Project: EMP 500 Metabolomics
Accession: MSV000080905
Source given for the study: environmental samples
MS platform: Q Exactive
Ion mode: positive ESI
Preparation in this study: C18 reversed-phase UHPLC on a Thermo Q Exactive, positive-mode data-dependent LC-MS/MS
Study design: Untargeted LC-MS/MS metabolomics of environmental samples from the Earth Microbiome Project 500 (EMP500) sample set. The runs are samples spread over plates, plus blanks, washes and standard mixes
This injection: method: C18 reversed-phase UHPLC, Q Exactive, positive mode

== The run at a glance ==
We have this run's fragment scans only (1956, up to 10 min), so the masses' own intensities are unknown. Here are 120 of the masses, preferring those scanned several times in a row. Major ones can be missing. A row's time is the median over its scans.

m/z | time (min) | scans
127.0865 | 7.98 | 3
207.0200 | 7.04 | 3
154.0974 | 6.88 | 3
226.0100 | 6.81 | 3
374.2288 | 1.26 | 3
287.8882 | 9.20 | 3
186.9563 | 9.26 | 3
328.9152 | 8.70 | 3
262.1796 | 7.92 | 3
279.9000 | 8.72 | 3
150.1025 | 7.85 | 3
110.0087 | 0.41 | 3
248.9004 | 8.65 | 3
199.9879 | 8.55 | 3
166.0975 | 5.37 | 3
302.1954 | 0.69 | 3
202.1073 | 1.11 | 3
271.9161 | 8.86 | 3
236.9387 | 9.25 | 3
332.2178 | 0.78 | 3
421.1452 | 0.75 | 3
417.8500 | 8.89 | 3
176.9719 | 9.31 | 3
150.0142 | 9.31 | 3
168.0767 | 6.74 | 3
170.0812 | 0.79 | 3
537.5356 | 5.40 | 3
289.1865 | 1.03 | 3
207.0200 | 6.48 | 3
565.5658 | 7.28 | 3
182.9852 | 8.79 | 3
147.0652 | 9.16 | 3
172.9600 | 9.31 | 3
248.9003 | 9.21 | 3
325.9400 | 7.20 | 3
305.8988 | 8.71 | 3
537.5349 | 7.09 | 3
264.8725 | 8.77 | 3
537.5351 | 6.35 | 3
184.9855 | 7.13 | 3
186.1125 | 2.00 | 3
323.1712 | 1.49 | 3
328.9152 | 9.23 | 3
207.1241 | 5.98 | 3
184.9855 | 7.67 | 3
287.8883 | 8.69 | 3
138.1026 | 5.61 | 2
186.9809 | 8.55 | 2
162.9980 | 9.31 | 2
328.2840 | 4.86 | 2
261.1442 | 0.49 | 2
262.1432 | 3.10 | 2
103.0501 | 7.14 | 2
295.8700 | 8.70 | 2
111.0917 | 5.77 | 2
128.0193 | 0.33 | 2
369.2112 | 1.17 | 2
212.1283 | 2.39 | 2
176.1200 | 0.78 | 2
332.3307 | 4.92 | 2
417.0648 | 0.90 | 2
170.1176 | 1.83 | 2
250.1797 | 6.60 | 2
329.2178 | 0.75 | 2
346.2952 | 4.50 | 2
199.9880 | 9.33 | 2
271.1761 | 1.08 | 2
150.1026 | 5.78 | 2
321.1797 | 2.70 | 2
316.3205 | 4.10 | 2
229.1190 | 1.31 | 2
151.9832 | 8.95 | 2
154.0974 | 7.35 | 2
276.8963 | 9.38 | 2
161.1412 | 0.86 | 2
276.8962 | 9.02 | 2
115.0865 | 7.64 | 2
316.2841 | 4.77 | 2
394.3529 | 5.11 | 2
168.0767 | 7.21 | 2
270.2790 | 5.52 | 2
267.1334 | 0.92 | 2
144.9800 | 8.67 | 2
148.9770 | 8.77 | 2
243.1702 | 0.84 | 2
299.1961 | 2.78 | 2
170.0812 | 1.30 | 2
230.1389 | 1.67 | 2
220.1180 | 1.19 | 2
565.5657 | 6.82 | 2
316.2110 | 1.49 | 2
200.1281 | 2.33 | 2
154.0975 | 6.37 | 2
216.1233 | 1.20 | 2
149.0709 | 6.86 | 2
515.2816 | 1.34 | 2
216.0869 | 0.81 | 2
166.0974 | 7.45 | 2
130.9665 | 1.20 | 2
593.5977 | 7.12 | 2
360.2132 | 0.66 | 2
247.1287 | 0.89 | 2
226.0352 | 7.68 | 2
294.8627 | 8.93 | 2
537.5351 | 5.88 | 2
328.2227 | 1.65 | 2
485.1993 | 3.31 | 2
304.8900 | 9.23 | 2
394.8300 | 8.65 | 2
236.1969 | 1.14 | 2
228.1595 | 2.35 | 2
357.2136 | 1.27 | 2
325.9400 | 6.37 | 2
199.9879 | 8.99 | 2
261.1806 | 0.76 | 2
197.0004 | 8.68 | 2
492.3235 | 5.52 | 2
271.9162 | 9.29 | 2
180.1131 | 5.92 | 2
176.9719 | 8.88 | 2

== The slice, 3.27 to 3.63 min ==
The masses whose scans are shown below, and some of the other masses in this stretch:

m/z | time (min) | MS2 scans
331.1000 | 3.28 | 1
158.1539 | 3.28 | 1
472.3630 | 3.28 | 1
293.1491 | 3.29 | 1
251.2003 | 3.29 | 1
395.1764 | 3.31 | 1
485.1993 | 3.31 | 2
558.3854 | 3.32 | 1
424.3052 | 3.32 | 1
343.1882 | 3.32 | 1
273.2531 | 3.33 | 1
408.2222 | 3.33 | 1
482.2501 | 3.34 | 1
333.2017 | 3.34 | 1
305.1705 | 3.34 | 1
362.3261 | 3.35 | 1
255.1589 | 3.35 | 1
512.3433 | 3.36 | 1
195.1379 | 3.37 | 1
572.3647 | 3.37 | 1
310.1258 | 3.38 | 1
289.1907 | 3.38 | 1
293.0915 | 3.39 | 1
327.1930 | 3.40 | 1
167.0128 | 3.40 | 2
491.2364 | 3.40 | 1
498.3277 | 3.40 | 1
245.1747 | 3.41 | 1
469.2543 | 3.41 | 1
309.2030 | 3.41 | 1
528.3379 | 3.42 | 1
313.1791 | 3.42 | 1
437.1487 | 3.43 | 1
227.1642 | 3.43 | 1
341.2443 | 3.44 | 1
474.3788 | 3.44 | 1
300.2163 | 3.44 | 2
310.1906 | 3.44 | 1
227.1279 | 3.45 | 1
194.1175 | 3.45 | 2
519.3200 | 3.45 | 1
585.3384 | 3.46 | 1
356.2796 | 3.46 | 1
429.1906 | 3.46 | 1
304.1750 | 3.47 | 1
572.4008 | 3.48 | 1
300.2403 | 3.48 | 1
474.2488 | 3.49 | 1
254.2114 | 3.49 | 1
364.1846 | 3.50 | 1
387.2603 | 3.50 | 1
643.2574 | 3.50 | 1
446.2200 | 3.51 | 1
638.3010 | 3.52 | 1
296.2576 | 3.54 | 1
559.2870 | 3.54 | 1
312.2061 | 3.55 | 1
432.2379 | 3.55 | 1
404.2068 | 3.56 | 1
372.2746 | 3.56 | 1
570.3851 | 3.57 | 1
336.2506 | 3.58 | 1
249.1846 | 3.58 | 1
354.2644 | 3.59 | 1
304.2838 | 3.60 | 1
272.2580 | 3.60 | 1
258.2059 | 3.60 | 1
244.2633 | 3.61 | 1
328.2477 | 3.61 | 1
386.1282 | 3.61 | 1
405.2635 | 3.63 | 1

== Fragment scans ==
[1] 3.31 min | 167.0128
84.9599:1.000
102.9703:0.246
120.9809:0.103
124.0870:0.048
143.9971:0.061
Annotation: Reads as inorganic or metal-containing ion. Estimated probability 0.80.

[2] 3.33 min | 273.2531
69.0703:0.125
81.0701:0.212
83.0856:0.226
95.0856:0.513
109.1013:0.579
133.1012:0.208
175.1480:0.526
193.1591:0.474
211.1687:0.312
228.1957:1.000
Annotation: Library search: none. Formula candidates: C15H33N2O2+ 0.11. Losses from the precursor: C2H7N to 228.1957. Low-mass fragments fit 83.0856 C6H11+, 69.0703 C5H9+.

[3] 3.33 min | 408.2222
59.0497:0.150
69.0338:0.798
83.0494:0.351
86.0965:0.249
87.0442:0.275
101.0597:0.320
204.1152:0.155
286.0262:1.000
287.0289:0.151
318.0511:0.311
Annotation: The ion is C18H34NO9+. Estimated probability 0.95. Class: Carboxylic acids and derivatives. This scan alone may not settle the call.
Assigned peaks:
  m/z 59.0497 C3H7O+
  m/z 69.0338 C4H5O+
  m/z 83.0494 C5H7O+
  m/z 87.0442 C4H7O2+
  m/z 101.0597 C5H9O2+
  m/z 204.1152 C13H16O2+•

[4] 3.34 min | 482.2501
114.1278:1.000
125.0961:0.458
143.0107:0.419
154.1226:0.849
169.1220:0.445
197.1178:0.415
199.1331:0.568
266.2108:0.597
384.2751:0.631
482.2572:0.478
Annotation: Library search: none. Formula candidates: C21H41NO9P+ 0.86. The first would be C21H40NO9P as [M+H]+. Assuming C21H41NO9P+: assigned ions: 384.2751 C21H38NO5+, 266.2108 C16H28NO2+, 199.1331 C11H19O3+, 197.1178 C11H17O3+, 169.1220 C10H17O2+, 154.1226 C9H16NO+, 143.0107 C2H8O5P+, 125.0961 C8H13O+, 114.1278 C7H16N+. Losses from the precursor: H3PO4 to 384.2751.

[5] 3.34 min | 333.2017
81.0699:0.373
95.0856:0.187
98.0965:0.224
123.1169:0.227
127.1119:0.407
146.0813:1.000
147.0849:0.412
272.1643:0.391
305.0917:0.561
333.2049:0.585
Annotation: Best ion formula, uncertain: C18H30NaO4+. This scan alone may not settle the call.

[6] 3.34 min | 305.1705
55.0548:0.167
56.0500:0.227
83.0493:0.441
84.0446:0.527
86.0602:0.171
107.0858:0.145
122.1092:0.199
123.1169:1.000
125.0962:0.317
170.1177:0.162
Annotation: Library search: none. Formula candidates: C13H25N2O6+ 0.57. The first would be C13H24N2O6 as [M+H]+. Assuming C13H25N2O6+: assigned product ions: 170.1177 C9H16NO2+, 125.0962 C8H13O+, 123.1169 C9H15+, 107.0858 C8H11+, 86.0602 C4H8NO+, 84.0446 C4H6NO+, 83.0493 C5H7O+, 56.0500 C3H6N+, 55.0548 C4H7+.

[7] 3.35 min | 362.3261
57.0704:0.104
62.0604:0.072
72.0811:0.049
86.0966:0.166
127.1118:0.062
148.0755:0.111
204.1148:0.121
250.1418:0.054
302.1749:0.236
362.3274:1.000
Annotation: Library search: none. No confident formula. Low-mass fragments fit 86.0966 C5H12N+, 72.0811 C4H10N+, 62.0604 C2H8NO+, 57.0704 C4H9+.

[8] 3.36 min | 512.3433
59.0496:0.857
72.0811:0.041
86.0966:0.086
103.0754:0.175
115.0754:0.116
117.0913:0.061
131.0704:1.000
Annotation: Best ion formula, uncertain: C24H50NO10+. Estimated probability 0.64.
Assigned peaks:
  m/z 59.0496 C3H7O+
  m/z 103.0754 C5H11O2+
  m/z 115.0754 C6H11O2+
  m/z 117.0913 C6H13O2+
  m/z 131.0704 C6H11O3+

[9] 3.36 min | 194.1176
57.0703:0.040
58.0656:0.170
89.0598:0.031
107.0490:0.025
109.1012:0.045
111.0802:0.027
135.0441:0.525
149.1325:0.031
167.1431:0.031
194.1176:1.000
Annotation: Likely formula C11H16NO2 ([M]+, ion C11H16NO2+). Estimated probability 0.81.
Assigned peaks:
  m/z 57.0703 C4H9+
  m/z 58.0656 C3H8N+
  m/z 107.0490 C7H7O+ (C4H9NO lost)
  m/z 109.1012 C8H13+ (C3H3NO2 lost)
  m/z 111.0802 C7H11O+ (C4H5NO lost)
  m/z 135.0441 C8H7O2+ (C3H9N lost)
  m/z 194.1176 C11H16NO2+ (precursor)
Candidates for C11H16NO2 [M]+, with the chance of each:
  (4-carboxyphenyl)methyl-trimethylazanium, C[N+](C)(C)Cc1ccc(C(=O)O)cc1 0.46
  not listed 0.54

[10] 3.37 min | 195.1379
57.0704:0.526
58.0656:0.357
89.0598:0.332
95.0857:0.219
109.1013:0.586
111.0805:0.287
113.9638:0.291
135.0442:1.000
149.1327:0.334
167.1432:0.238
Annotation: The ion is C12H19O2+. Estimated probability 0.98.
Assigned peaks:
  m/z 57.0704 C4H9+
  m/z 95.0857 C7H11+
  m/z 109.1013 C8H13+ (C4H6O2 lost)
  m/z 111.0805 C7H11O+ (C5H8O lost)
  m/z 149.1327 C11H17+ (CH2O2 lost)
  m/z 167.1432 C11H19O+ (CO lost)

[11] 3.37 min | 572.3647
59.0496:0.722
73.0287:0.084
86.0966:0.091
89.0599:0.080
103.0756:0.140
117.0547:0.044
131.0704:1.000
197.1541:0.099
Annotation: Likely formula C26H50O12 ([M+NH4]+, ion C26H54NO12+). Estimated probability 0.97.
Assigned peaks:
  m/z 59.0496 C3H7O+
  m/z 73.0287 C3H5O2+
  m/z 89.0599 C4H9O2+
  m/z 103.0756 C5H11O2+
  m/z 117.0547 C5H9O3+
  m/z 131.0704 C6H11O3+
  m/z 197.1541 C12H21O2+

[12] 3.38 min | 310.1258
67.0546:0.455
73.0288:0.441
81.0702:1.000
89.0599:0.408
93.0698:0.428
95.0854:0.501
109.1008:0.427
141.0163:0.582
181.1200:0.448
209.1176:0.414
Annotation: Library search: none. No confident formula. Low-mass fragments fit 109.1008 C8H13+, 95.0854 C7H11+, 93.0698 C7H9+, 89.0599 C4H9O2+, 81.0702 C6H9+, 73.0288 C3H5O2+, 67.0546 C5H7+.

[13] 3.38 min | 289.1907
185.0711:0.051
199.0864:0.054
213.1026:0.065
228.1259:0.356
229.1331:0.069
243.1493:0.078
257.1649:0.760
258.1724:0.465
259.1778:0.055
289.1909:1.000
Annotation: Best ion formula, uncertain: C17H25N2O2+. Estimated probability 0.79.
Assigned peaks:
  m/z 228.1259 C14H16N2O+•
  m/z 229.1331 C14H17N2O+ (C3H8O lost)
  m/z 243.1493 C15H19N2O+ (C2H6O lost)
  m/z 257.1649 C16H21N2O+ (CH4O lost)
  m/z 258.1724 C16H22N2O+•
  m/z 289.1909 C17H25N2O2+ (precursor)

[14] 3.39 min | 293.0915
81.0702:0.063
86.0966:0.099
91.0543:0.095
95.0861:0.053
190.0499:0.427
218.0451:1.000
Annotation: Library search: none. No confident formula. Low-mass fragments fit 95.0861 C7H11+, 91.0543 C7H7+, 86.0966 C5H12N+, 81.0702 C6H9+.

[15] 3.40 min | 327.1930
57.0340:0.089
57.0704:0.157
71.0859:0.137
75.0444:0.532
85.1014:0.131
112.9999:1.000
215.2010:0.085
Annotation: Best ion formula, uncertain: C19H28NaO3+. This ion alone may not settle the call. Estimated probability 0.87.
Assigned peaks:
  m/z 57.0340 C3H5O+
  m/z 57.0704 C4H9+
  m/z 71.0859 C5H11+
  m/z 75.0444 C3H7O2+
  m/z 85.1014 C6H13+

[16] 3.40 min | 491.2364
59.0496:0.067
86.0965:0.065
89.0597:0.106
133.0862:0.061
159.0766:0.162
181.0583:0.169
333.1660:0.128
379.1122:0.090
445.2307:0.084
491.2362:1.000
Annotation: Best ion formula, uncertain: C23H36N2NaO8+. Estimated probability 0.74.
Assigned peaks:
  m/z 59.0496 C3H7O+
  m/z 86.0965 C5H12N+
  m/z 89.0597 C4H9O2+
  m/z 133.0862 C6H13O3+
  m/z 159.0766 C6H11N2O3+
  m/z 181.0583 C6H10N2NaO3+
  m/z 379.1122 C15H20N2NaO8+
  m/z 445.2307 C22H34N2NaO6+ (CH2O2 lost)
  m/z 491.2362 C23H36N2NaO8+ (precursor)

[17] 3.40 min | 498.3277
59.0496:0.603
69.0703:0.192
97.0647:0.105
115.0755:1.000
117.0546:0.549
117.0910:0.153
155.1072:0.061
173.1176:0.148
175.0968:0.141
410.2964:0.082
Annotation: Likely formula C23H44O10 ([M+NH4]+, ion C23H48NO10+). Estimated probability 0.94.
Assigned peaks:
  m/z 59.0496 C3H7O+
  m/z 69.0703 C5H9+
  m/z 97.0647 C6H9O+
  m/z 115.0755 C6H11O2+
  m/z 117.0546 C5H9O3+
  m/z 117.0910 C6H13O2+
  m/z 155.1072 C9H15O2+
  m/z 173.1176 C9H17O3+
  m/z 175.0968 C8H15O4+

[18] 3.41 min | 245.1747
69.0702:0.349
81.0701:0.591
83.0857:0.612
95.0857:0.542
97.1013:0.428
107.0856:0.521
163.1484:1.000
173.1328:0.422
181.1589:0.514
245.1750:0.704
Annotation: [M+H]+ of Brassylic acid (C13H24O4); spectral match. C(CCCCCCC(=O)O)CCCCC(=O)O Lipid shorthand: FA 13:1;O2. Chain, branch and double-bond positions are not determined. Class: Lipids and lipid-like molecules > Fatty Acyls.
Assigned peaks:
  m/z 69.0702 C5H9+
  m/z 81.0701 C6H9+
  m/z 83.0857 C6H11+
  m/z 95.0857 C7H11+
  m/z 97.1013 C7H13+
  m/z 107.0856 C8H11+
  m/z 163.1484 C12H19+
  m/z 173.1328 C13H17+
  m/z 181.1589 C12H21O+ (CH2O2 + H2O lost)
  m/z 245.1750 C13H25O4+ (precursor)

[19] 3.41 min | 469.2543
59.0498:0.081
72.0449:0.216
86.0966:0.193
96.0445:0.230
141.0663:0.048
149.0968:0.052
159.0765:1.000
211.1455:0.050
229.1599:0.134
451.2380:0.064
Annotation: Best ion formula, uncertain: C23H37N2O8+. Estimated probability 0.61.
Assigned peaks:
  m/z 59.0498 C3H7O+
  m/z 72.0449 C3H6NO+
  m/z 86.0966 C5H12N+
  m/z 96.0445 C5H6NO+
  m/z 141.0663 C6H9N2O2+
  m/z 149.0968 C10H13O+
  m/z 159.0765 C6H11N2O3+
  m/z 229.1599 C16H21O+

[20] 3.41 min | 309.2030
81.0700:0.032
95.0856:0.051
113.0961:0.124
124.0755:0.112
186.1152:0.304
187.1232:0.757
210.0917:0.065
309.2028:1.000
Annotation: Best ion formula, uncertain: C16H30NaO4+. This scan alone may not settle the call.

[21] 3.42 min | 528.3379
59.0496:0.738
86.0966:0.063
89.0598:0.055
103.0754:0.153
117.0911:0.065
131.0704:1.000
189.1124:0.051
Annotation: Likely formula C24H46O11 ([M+NH4]+, ion C24H50NO11+). Estimated probability 0.88.
Assigned peaks:
  m/z 59.0496 C3H7O+
  m/z 89.0598 C4H9O2+
  m/z 103.0754 C5H11O2+
  m/z 117.0911 C6H13O2+
  m/z 131.0704 C6H11O3+
  m/z 189.1124 C9H17O4+

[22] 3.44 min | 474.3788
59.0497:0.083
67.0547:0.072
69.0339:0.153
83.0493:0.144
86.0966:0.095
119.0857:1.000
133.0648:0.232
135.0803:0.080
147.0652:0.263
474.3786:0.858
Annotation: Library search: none. Formula candidates: C26H52NO6+ 0.88. Assuming C26H52NO6+: peaks explained: 147.0652 C6H11O4+, 135.0803 C9H11O+, 133.0648 C9H9O+, 119.0857 C9H11+, 83.0493 C5H7O+, 69.0339 C4H5O+, 67.0547 C5H7+, 59.0497 C3H7O+.

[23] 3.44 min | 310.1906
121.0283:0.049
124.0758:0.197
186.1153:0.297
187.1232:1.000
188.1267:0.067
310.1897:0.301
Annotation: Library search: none. Formula candidates: C19H24N3O+ 0.69. The first would be C19H23N3O as [M+H]+. Assuming C19H24N3O+: fragment formulas: 187.1232 C12H15N2+, 124.0758 C7H10NO+.

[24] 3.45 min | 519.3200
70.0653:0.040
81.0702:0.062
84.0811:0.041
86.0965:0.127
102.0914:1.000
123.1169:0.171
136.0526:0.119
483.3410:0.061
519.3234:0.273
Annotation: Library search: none. Formula candidates: C25H48N2O7P+ 0.10. Low-mass fragments fit 123.1169 C9H15+, 102.0914 C5H12NO+, 86.0965 C5H12N+, 81.0702 C6H9+.

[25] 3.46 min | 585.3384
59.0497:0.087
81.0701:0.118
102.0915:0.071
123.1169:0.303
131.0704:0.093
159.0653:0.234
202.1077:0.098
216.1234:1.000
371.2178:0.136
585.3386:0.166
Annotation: Best ion formula, uncertain: C29H49N2O10+. Estimated probability 0.58.
Assigned peaks:
  m/z 59.0497 C3H7O+
  m/z 81.0701 C6H9+
  m/z 102.0915 C5H12NO+
  m/z 123.1169 C9H15+
  m/z 131.0704 C6H11O3+
  m/z 159.0653 C7H11O4+
  m/z 202.1077 C9H16NO4+
  m/z 216.1234 C10H18NO4+
  m/z 371.2178 C18H31N2O6+
  m/z 585.3386 C29H49N2O10+ (precursor)

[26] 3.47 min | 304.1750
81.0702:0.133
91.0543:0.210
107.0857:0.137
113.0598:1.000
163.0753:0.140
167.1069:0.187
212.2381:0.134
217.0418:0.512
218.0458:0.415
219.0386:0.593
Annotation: Tentatively C=C(C)C(=O)OCCOCCOCCOC(=O)C(=C)C (C14H22O6, [M+NH4]+). Estimated probability 0.68.
Assigned peaks:
  m/z 81.0702 C6H9+
  m/z 91.0543 C7H7+
  m/z 107.0857 C8H11+
  m/z 113.0598 C6H9O2+
  m/z 163.0753 C10H11O2+
  m/z 167.1069 C10H15O2+
Candidates for C14H22O6 [M+NH4]+, with the chance of each:
  C=C(C)C(=O)OCCOCCOCCOC(=O)C(=C)C 0.68
  not listed 0.32

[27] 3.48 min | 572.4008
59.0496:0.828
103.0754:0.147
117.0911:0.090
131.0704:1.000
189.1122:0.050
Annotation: Likely formula C27H54O11 ([M+NH4]+, ion C27H58NO11+). Estimated probability 0.99.
Assigned peaks:
  m/z 59.0496 C3H7O+
  m/z 103.0754 C5H11O2+
  m/z 117.0911 C6H13O2+
  m/z 131.0704 C6H11O3+
  m/z 189.1122 C9H17O4+
Candidates for C27H54O11 [M+NH4]+, with the chance of each:
  CC(O)COC(C)COC(C)COC(C)COC(C)COC(C)COC(C)COC(C)COC(C)C(=O)O (in silico) 0.10
  CC(O)COC(C)COC(C)COC(C)C(=O)OC(C)COC(C)COC(C)COC(C)COC(C)CO 0.08
  CC(O)COC(C)COC(C)COC(C)COC(C)COC(C)COC(C)COC(C)COCCC(=O)O 0.07
  not listed 0.75

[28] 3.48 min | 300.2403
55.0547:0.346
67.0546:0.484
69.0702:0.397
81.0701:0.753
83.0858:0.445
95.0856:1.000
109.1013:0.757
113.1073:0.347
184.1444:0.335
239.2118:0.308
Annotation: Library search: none. No confident formula. Low-mass fragments fit 113.1073 C6H13N2+, 109.1013 C8H13+, 95.0856 C7H11+, 83.0858 C6H11+, 81.0701 C6H9+, 69.0702 C5H9+, 67.0546 C5H7+, 55.0547 C4H7+.

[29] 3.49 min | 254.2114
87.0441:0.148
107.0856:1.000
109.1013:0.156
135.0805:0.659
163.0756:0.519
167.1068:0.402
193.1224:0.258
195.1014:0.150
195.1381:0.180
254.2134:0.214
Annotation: Likely formula C15H24O2 ([M+NH4]+, ion C15H28NO2+). Estimated probability 0.77.
Assigned peaks:
  m/z 87.0441 C4H7O2+
  m/z 107.0856 C8H11+
  m/z 109.1013 C8H13+
  m/z 135.0805 C9H11O+
  m/z 167.1068 C10H15O2+ (C5H13N lost)
  m/z 195.1381 C12H19O2+ (C3H9N lost)
  m/z 254.2134 C15H28NO2+ (precursor)

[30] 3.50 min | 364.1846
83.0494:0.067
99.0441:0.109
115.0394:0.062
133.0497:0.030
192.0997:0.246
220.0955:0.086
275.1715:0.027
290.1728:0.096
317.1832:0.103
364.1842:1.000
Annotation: Best ion formula, uncertain: C16H27N3NaO5+. Estimated probability 0.63.
Assigned peaks:
  m/z 83.0494 C5H7O+
  m/z 99.0441 C5H7O2+
  m/z 115.0394 C5H7O3+
  m/z 133.0497 C5H9O4+
  m/z 192.0997 C9H15NNaO2+
  m/z 220.0955 C10H15NNaO3+
  m/z 364.1842 C16H27N3NaO5+ (precursor)

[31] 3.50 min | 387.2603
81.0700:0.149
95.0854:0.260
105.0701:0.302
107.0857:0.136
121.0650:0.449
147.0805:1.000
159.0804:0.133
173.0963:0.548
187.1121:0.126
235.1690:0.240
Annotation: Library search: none. Formula candidates: C18H35N4O5+ 0.30. Low-mass fragments fit 121.0650 C8H9O+, 107.0857 C8H11+, 105.0701 C8H9+, 95.0854 C7H11+, 81.0700 C6H9+.

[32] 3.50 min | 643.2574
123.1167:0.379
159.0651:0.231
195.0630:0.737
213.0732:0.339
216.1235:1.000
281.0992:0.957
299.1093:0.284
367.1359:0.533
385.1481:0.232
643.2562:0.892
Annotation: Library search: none. No confident formula. Low-mass fragments fit 123.1167 C9H15+.

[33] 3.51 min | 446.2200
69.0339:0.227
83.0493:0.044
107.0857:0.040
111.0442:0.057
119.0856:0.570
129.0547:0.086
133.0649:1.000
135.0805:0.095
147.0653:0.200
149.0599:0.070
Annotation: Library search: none. Formula candidates: C21H36NO7S+ 0.88. Assuming C21H36NO7S+: peaks explained: 149.0599 C9H9O2+, 147.0653 C6H11O4+, 135.0805 C9H11O+, 133.0649 C9H9O+, 129.0547 C6H9O3+, 119.0856 C9H11+, 111.0442 C6H7O2+, 107.0857 C8H11+, 83.0493 C5H7O+, 69.0339 C4H5O+.

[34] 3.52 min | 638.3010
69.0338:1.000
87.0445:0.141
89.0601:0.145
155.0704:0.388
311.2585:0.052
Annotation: Likely CC(O)CC(=O)OC(C)CC(=O)OC(C)CC(=O)OC(C)CC(=O)OC(C)CC(=O)OC(C)CC(=O)OC(C)CC(=O)O (C28H44O15, [M+NH4]+). Estimated probability 0.75. Class: Carboxylic acids and derivatives.
Assigned peaks:
  m/z 69.0338 C4H5O+
  m/z 87.0445 C4H7O2+
  m/z 89.0601 C4H9O2+
  m/z 155.0704 C8H11O3+
  m/z 311.2585 C19H35O3+
Candidates for C28H44O15 [M+NH4]+, with the chance of each:
  CC(O)CC(=O)OC(C)CC(=O)OC(C)CC(=O)OC(C)CC(=O)OC(C)CC(=O)OC(C)CC(=O)OC(C)CC(=O)O 0.75
  not listed 0.25

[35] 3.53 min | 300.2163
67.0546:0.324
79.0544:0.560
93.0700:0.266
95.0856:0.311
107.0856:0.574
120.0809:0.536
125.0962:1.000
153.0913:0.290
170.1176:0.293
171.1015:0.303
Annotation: Best ion formula, uncertain: C16H30NO4+. This scan alone may not settle the call. Estimated probability 0.69.
Assigned peaks:
  m/z 67.0546 C5H7+
  m/z 79.0544 C6H7+
  m/z 93.0700 C7H9+
  m/z 95.0856 C7H11+
  m/z 107.0856 C8H11+
  m/z 120.0809 C8H10N+
  m/z 125.0962 C8H13O+
  m/z 153.0913 C9H13O2+
  m/z 170.1176 C9H16NO2+
  m/z 171.1015 C9H15O3+
Candidates for C16H29NO4 [M+H]+, with the chance of each:
  CC(C)OC(=O)CCC(=O)OC1CC(C)(C)NC(C)(C)C1 0.21
  not listed 0.79

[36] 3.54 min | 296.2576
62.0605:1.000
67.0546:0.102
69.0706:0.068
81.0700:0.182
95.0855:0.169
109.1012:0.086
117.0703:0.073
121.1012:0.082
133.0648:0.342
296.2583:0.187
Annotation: NAE 16:2, C18H33NO2, [M+H]+; N-acylethanolamine by its class-specific fragments.
Assigned peaks:
  m/z 62.0605 C2H8NO+
  m/z 67.0546 C5H7+
  m/z 69.0706 C5H9+
  m/z 81.0700 C6H9+
  m/z 95.0855 C7H11+
  m/z 109.1012 C8H13+
  m/z 117.0703 C9H9+
  m/z 121.1012 C9H13+
  m/z 133.0648 C9H9O+
  m/z 296.2583 C18H34NO2+ (precursor)

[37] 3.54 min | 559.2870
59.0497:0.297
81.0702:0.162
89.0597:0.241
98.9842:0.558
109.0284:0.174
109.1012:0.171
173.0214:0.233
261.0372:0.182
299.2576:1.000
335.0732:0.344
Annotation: A weak lead: LPI 15:0, C24H47O12P, [M+H]+. Estimated probability 0.59.
Assigned peaks:
  m/z 59.0497 C3H7O+
  m/z 81.0702 C6H9+
  m/z 89.0597 C4H9O2+
  m/z 98.9842 H4O4P+
  m/z 109.0284 C6H5O2+
  m/z 109.1012 C8H13+
  m/z 173.0214 C3H10O6P+
  m/z 261.0372 C6H14O9P+
  m/z 299.2576 C18H35O3+
  m/z 335.0732 C9H20O11P+

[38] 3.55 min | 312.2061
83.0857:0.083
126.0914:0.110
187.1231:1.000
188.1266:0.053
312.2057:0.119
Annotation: The ion is C19H26N3O+. Estimated probability 0.99.
Assigned peaks:
  m/z 83.0857 C6H11+
  m/z 126.0914 C7H12NO+
  m/z 187.1231 C12H15N2+
  m/z 312.2057 C19H26N3O+ (precursor)

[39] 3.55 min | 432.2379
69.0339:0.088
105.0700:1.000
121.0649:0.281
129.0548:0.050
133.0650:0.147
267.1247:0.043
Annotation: Best ion formula, uncertain: C24H34NO6+. Estimated probability 0.85.
Assigned peaks:
  m/z 69.0339 C4H5O+
  m/z 105.0700 C8H9+
  m/z 121.0649 C8H9O+
  m/z 129.0548 C6H9O3+
  m/z 133.0650 C9H9O+

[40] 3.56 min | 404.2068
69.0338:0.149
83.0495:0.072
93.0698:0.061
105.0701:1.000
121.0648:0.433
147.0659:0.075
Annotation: Likely formula C22H26O6 ([M+NH4]+, ion C22H30NO6+). Estimated probability 0.95.
Assigned peaks:
  m/z 69.0338 C4H5O+
  m/z 83.0495 C5H7O+
  m/z 93.0698 C7H9+
  m/z 105.0701 C8H9+
  m/z 121.0648 C8H9O+
  m/z 147.0659 C6H11O4+
Candidates for C22H26O6 [M+NH4]+, with the chance of each:
  Cc1ccc(C2OC3COC(c4ccc(C)cc4)OC3C(C(O)CO)O2)cc1 0.47
  Cc1ccc(C2OCC(C(O)C(O)C3COC(c4ccc(C)cc4)O3)O2)cc1 0.09
  Cc1ccccc1C1OC2COC(c3ccccc3C)OC2C(C(O)CO)O1 0.04
  Cc1ccc(C2OCC(C3OC(c4ccc(C)cc4)OC3C(O)CO)O2)cc1 0.03
  not listed 0.37

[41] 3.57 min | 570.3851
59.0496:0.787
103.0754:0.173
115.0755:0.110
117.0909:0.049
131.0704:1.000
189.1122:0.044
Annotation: Best ion formula, uncertain: C27H56NO11+. Estimated probability 0.76.
Assigned peaks:
  m/z 59.0496 C3H7O+
  m/z 103.0754 C5H11O2+
  m/z 115.0755 C6H11O2+
  m/z 117.0909 C6H13O2+
  m/z 131.0704 C6H11O3+
  m/z 189.1122 C9H17O4+

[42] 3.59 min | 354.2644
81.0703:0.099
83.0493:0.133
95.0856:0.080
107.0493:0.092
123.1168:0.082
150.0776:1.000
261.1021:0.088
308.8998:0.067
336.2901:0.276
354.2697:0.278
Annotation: The ion is C20H36NO4+. This scan alone may not settle the call. Much of the strong signal is not assigned to this ion.

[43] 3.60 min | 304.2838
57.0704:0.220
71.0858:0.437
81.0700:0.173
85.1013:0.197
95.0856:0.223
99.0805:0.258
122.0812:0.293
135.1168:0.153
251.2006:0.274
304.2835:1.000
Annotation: Likely formula C17H37NO3 ([M+H]+, ion C17H38NO3+). Estimated probability 0.77. Class: Organonitrogen compounds. This scan alone may not settle the call.
Assigned peaks:
  m/z 57.0704 C4H9+
  m/z 71.0858 C5H11+
  m/z 81.0700 C6H9+
  m/z 85.1013 C6H13+
  m/z 95.0856 C7H11+
  m/z 99.0805 C6H11O+
  m/z 122.0812 C4H12NO3+
  m/z 135.1168 C10H15+
  m/z 304.2835 C17H38NO3+ (precursor)
Candidates for C17H37NO3 [M+H]+, with the chance of each:
  N,N-bis(2-hydroxyethyl)tridecan-1-amine oxide, CCCCCCCCCCCCC[N+]([O-])(CCO)CCO 0.40
  not listed 0.60

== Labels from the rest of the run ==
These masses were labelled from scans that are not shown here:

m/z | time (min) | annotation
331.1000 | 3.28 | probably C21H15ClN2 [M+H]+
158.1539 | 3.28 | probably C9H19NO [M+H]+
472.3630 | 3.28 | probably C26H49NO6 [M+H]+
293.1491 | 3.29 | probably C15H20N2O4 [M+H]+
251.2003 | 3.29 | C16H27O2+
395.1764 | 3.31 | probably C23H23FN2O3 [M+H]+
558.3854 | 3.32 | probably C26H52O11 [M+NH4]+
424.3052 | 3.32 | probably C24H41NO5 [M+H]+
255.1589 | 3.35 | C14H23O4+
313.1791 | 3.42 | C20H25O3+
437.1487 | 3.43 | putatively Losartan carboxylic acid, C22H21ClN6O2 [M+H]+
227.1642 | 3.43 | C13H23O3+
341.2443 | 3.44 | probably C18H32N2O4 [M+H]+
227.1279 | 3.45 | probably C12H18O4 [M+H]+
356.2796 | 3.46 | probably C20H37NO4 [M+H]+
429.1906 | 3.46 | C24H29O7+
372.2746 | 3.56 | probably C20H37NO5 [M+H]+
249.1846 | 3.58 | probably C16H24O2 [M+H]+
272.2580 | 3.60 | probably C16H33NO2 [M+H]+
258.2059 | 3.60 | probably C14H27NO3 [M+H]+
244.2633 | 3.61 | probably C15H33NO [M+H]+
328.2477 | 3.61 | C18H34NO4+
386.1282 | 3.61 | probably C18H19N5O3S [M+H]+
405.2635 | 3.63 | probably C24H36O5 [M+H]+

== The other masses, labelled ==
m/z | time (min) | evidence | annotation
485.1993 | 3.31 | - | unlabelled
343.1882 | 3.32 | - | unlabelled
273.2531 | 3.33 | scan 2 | unlabelled
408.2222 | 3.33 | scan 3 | probably C18H34NO9+
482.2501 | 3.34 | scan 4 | unlabelled
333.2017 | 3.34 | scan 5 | tentatively C18H30NaO4+
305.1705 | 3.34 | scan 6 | unlabelled
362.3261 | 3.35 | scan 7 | unlabelled
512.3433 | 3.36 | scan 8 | tentatively C24H50NO10+
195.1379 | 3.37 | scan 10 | C12H19O2+
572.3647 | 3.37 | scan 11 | probably C26H50O12 [M+NH4]+
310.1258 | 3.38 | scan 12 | unlabelled
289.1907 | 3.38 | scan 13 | tentatively C17H25N2O2+
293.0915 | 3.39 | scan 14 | unlabelled
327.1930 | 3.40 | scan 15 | tentatively C19H28NaO3+
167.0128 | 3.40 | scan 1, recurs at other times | probably an inorganic or metal-containing ion (perhaps background, or a peak's tail)
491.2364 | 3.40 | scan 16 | tentatively C23H36N2NaO8+
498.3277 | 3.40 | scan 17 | probably C23H44O10 [M+NH4]+
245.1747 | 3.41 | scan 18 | putatively Brassylic acid or an isomer, C13H24O4 [M+H]+, usually a lab contaminant
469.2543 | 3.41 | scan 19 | tentatively C23H37N2O8+
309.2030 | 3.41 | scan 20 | tentatively C16H30NaO4+
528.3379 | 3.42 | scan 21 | probably C24H46O11 [M+NH4]+
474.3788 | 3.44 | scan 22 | unlabelled
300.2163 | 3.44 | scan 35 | tentatively C16H30NO4+
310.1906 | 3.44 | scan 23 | unlabelled
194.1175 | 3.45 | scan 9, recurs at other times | probably C11H16NO2 [M]+ (perhaps background, or a peak's tail)
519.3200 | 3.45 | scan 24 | unlabelled
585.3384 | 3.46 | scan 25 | tentatively C29H49N2O10+
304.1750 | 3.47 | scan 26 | tentatively C=C(C)C(=O)OCCOCCOCCOC(=O)C(=C)C, C14H22O6 [M+NH4]+, usually a lab contaminant
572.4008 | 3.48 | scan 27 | probably C27H54O11 [M+NH4]+
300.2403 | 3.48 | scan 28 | unlabelled
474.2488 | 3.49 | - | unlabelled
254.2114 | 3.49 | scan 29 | probably C15H24O2 [M+NH4]+
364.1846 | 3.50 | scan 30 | tentatively C16H27N3NaO5+
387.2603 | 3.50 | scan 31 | unlabelled
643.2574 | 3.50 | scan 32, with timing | probably [M+Na]+ of the molecule that gives 638.3010 (C28H44O15), usually a lab contaminant
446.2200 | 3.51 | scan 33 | unlabelled
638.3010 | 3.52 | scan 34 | likely CC(O)CC(=O)OC(C)CC(=O)OC(C)CC(=O)OC(C)CC(=O)OC(C)CC(=O)OC(C)CC(=O)OC(C)CC(=O)O, C28H44O15 [M+NH4]+, usually a lab contaminant
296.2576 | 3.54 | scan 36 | NAE 16:2, C18H33NO2 [M+H]+
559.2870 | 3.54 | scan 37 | tentatively LPI 15:0, C24H47O12P [M+H]+
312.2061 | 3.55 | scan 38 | C19H26N3O+
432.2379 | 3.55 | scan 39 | tentatively C24H34NO6+
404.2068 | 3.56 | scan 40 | probably C22H26O6 [M+NH4]+
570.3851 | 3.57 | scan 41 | tentatively C27H56NO11+
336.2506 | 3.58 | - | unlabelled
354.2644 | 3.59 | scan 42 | probably C20H36NO4+ (the spectrum may be mixed)
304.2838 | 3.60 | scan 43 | probably C17H37NO3 [M+H]+

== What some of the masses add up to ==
- At 3.52 min, 2 masses probably come from one molecule, likely CC(O)CC(=O)OC(C)CC(=O)OC(C)CC(=O)OC(C)CC(=O)OC(C)CC(=O)OC(C)CC(=O)OC(C)CC(=O)O (C28H44O15), usually a lab contaminant: 638.3010 [M+NH4]+ and 643.2574 [M+Na]+.